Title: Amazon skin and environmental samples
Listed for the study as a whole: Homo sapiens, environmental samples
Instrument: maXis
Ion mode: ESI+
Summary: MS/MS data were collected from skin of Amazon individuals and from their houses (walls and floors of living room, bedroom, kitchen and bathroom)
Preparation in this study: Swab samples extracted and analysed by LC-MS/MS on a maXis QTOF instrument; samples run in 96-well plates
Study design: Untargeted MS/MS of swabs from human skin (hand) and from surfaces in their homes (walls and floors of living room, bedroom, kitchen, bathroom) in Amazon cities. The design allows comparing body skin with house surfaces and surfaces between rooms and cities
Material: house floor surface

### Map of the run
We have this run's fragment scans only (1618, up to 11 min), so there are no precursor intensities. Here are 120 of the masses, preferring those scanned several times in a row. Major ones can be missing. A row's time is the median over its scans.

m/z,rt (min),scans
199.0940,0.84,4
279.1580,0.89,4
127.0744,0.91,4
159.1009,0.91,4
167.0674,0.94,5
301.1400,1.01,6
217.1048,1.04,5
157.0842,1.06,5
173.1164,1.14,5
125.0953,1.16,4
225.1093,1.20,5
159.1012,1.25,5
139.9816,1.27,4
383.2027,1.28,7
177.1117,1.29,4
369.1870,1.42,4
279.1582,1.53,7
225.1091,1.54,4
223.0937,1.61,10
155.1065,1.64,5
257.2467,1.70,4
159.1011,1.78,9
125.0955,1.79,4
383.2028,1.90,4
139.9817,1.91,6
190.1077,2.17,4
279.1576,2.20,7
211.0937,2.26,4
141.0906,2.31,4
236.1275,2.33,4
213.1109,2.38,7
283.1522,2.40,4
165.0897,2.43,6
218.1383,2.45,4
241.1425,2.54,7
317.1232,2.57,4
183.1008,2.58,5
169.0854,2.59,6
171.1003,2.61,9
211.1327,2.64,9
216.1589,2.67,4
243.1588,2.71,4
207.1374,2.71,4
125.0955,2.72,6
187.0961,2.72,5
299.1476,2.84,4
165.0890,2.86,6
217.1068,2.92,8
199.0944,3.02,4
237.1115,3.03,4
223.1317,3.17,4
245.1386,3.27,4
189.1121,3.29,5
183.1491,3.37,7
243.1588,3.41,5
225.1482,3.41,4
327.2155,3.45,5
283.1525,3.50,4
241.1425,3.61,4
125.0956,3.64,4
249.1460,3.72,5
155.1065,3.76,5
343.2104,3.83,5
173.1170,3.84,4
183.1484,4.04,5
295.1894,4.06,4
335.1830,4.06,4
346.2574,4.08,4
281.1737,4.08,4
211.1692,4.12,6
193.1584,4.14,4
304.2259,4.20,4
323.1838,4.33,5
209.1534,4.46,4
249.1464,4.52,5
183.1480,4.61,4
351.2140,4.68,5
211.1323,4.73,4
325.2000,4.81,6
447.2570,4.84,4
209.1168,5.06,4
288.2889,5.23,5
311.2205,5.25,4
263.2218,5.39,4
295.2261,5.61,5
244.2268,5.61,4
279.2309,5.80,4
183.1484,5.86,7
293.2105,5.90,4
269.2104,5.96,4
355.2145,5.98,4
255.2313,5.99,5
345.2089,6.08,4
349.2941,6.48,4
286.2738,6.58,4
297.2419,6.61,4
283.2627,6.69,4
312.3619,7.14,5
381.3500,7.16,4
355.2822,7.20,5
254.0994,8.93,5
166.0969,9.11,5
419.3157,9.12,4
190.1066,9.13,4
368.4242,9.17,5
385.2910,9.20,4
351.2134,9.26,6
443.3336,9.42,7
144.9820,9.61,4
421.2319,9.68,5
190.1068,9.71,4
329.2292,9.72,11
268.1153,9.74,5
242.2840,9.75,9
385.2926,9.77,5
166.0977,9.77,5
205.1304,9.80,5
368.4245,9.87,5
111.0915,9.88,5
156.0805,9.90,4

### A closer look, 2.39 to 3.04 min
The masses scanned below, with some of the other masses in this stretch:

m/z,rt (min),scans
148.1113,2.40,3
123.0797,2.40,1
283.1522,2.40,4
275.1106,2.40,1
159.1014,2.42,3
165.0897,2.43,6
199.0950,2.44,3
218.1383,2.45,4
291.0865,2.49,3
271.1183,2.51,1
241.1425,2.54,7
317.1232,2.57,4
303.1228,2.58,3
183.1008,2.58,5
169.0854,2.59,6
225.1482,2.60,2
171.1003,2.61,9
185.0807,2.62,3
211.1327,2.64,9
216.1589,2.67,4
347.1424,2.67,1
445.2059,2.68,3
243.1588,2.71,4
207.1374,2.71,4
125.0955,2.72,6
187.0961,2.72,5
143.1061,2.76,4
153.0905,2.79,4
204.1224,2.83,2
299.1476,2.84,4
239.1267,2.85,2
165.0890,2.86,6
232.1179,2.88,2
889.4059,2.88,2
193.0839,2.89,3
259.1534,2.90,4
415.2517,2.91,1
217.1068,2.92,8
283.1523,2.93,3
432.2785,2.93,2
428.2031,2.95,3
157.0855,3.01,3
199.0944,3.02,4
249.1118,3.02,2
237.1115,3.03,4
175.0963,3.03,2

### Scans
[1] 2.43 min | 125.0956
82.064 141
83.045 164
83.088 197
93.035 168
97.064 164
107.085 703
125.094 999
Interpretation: Precursor loses H2O to 107.085, C2H4 to 97.064. Low-mass fragments fit 107.085 C8H11+. No formula scored well. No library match.

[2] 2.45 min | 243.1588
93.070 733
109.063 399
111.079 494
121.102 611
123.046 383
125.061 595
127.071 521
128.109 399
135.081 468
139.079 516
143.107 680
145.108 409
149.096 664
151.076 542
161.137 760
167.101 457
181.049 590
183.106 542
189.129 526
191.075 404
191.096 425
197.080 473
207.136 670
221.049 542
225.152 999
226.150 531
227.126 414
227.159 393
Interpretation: Tentative composition C13H23O4+. Much of the strong signal is not assigned to this ion.

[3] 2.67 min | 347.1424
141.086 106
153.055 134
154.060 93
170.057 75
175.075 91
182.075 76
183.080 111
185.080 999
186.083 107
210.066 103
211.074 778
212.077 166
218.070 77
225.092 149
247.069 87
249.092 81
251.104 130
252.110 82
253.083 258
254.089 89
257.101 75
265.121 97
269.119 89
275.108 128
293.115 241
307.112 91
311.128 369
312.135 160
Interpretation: Low-mass fragments fit 153.055 C8H9O3+. No formula scored well. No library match.

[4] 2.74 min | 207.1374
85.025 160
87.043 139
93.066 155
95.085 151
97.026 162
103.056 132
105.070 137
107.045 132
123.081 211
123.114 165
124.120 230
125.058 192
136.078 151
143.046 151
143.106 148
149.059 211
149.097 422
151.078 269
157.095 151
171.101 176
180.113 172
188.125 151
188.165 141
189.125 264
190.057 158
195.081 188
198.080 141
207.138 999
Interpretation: Tentative composition C13H19O2+.

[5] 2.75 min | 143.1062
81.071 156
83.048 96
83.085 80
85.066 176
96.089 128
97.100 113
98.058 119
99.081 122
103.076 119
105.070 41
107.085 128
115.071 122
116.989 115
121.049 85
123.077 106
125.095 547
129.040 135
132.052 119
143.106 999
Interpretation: Ion formula C8H15O2+; adduct and structure open.

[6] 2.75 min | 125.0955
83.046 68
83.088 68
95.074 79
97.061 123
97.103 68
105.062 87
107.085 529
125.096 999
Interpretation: Tentative composition C8H13O+. A better scan would help confirm this. Estimated probability 0.86.
Peak assignments:
- 107.085: C8H11+
- 125.096: C8H13O+ precursor

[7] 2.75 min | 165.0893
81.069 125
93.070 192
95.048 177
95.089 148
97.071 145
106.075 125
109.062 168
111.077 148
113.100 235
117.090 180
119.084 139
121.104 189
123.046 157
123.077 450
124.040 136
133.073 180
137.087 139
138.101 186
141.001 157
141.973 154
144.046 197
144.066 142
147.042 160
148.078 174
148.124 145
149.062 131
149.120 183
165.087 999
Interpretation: Tentatively gamma-Octanolactone, CCCCC1CCC(=O)O1 (C8H14O2, [M+Na]+). Much of the strong signal is not assigned to this ion.

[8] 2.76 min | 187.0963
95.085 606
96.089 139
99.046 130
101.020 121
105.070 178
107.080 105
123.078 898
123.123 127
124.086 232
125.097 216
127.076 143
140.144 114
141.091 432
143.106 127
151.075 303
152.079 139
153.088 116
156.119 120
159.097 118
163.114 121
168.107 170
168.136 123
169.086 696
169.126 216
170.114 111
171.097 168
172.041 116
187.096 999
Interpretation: Ion formula C9H15O4+; adduct and structure open.

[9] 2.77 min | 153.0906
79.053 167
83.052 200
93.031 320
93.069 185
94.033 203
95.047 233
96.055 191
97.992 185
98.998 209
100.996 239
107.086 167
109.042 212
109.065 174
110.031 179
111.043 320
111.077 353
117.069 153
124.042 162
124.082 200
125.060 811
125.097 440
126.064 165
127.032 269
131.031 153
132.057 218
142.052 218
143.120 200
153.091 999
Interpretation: Tentative composition C9H13O2+.

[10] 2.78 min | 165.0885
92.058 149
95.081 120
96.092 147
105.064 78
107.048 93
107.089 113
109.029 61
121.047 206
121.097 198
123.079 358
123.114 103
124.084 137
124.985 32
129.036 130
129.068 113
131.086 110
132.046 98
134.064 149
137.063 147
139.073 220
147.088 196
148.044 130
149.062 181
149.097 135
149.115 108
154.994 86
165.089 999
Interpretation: Tentative composition C8H14NaO2+.

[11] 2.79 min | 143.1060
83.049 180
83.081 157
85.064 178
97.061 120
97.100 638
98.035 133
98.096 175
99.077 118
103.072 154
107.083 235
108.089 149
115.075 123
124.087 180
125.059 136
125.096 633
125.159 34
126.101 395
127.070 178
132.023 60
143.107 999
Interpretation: Tentative composition C8H15O2+.

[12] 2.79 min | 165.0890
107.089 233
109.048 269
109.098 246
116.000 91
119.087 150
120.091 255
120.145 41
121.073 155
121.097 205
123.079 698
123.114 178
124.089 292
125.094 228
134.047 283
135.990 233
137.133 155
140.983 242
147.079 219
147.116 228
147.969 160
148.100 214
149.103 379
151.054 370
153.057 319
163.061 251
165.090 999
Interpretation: Tentatively gamma-Octanolactone, CCCCC1CCC(=O)O1 (C8H14O2, [M+Na]+).

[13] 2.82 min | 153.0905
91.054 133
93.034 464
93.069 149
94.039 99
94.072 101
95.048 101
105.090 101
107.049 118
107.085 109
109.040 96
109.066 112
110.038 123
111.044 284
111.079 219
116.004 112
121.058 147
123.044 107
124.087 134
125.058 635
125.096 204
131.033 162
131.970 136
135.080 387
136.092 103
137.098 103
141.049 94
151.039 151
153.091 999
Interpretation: Ion C9H13O2+, likely [M+H]+ of C9H12O2; structure open.

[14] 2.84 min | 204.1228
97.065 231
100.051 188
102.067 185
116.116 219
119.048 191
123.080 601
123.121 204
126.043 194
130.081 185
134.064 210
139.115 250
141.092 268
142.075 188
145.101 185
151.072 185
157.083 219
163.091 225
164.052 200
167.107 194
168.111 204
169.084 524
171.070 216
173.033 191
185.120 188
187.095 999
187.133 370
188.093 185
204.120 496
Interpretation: Ion formula C9H18NO4+; adduct and structure open. Much of the strong signal is not assigned to this ion.

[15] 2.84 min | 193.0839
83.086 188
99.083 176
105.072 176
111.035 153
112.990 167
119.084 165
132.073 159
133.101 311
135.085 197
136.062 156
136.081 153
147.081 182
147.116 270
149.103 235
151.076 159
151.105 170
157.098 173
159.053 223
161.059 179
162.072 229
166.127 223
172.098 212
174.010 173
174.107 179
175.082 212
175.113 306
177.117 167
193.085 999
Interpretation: Ion formula C9H14NaO3+; adduct and structure open. This ion alone may not settle the call. Much of the strong signal is not assigned to this ion.

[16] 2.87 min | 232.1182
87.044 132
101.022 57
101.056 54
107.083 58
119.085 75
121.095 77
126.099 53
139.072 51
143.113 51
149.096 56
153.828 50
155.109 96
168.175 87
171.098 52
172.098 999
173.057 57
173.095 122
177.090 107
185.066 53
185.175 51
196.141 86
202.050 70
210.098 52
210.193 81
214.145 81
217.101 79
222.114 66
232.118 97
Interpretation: Ion C10H18NO5+, likely [M+H]+ of C10H17NO5; structure open. Estimated probability 0.82.
Peak assignments:
- 87.044: C4H7O2+
- 119.085: C9H11+
- 172.098: C8H14NO3+
- 232.118: C10H18NO5+ precursor

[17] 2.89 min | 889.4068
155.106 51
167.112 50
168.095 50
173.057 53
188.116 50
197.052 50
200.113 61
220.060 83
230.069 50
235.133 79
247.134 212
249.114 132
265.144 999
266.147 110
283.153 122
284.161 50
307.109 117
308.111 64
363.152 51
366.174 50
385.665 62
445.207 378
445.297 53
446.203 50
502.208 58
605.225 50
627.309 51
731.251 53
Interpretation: Tentative composition C42H65O20+. Estimated probability 0.57.
Peak assignments:
- 155.106: C9H15O2+
- 235.133: C14H19O3+
- 247.134: C15H19O3+
- 249.114: C14H17O4+
- 265.144: C15H21O4+
- 283.153: C15H23O5+
- 363.152: C12H27O12+
- 445.207: C21H33O10+
- 445.297: C27H41O5+
- 605.225: C23H41O18+
- 627.309: C24H51O18+

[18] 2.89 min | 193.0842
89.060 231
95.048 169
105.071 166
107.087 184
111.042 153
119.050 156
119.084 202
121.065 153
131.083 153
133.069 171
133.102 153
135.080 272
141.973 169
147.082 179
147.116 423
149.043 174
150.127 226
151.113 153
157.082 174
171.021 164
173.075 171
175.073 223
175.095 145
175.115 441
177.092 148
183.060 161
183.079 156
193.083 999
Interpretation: Ion formula C9H14NaO3+; adduct and structure open. This ion alone may not settle the call.

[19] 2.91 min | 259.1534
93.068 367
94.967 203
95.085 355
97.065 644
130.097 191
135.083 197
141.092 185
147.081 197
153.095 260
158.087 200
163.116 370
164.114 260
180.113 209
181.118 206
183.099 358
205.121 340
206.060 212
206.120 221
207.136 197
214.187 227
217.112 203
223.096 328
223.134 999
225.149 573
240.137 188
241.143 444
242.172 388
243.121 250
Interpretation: Tentative composition C13H23O5+.

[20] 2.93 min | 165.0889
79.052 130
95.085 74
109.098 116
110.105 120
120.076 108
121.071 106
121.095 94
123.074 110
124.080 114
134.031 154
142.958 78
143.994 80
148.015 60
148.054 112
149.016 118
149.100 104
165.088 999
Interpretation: Tentative composition C8H14NaO2+. A better scan would help confirm this.

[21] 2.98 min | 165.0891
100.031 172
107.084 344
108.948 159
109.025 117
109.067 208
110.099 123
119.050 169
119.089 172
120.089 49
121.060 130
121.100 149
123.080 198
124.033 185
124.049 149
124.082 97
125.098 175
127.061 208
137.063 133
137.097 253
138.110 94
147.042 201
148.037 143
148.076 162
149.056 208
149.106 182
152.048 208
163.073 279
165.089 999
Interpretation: Ion C8H14NaO2+, likely [M+Na]+ of C8H14O2; structure open.

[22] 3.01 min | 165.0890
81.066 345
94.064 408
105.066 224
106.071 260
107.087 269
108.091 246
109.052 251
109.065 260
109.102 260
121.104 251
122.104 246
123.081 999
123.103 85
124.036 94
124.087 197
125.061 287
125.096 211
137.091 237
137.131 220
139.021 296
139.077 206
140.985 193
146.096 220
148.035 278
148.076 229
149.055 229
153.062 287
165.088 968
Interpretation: Tentative composition C8H14NaO2+. A better scan would help confirm this.

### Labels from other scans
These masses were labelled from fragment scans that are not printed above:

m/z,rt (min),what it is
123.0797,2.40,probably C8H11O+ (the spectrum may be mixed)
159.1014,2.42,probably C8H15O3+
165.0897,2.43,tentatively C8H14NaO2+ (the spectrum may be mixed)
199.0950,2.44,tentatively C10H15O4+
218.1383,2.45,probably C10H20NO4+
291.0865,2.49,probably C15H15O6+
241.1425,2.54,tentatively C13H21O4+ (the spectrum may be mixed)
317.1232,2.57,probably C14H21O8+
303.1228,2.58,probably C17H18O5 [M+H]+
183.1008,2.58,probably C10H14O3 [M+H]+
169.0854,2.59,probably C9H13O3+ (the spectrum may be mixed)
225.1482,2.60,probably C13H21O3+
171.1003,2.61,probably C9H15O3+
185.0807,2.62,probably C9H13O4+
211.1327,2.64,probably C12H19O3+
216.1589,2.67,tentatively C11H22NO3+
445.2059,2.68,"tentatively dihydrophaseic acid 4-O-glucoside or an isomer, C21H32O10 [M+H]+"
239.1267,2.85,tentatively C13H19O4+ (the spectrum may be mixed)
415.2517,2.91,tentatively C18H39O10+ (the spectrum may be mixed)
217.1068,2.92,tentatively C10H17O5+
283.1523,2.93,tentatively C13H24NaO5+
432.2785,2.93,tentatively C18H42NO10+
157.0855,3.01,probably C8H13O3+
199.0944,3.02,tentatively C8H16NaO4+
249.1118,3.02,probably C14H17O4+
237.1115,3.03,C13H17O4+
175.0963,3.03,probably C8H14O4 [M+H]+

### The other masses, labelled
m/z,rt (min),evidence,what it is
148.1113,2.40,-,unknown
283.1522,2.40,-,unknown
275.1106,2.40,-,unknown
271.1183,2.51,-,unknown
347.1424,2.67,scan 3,unknown
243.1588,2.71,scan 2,tentatively C13H23O4+ (the spectrum may be mixed)
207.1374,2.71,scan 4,tentatively C13H19O2+
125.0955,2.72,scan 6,tentatively C8H13O+
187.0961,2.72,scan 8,probably C9H15O4+
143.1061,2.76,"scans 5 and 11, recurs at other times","probably C8H15O2+ (perhaps background, or a peak's tail)"
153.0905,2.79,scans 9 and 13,probably C9H12O2 [M+H]+
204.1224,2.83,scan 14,probably C9H18NO4+ (the spectrum may be mixed)
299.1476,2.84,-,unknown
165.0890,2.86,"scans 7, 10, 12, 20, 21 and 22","tentatively gamma-Octanolactone, C8H14O2 [M+Na]+ (the spectrum may be mixed)"
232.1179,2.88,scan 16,probably C10H17NO5 [M+H]+
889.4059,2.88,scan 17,tentatively C42H65O20+
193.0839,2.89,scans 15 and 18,probably C9H14NaO3+ (the spectrum may be mixed)
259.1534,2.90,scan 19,tentatively C13H23O5+
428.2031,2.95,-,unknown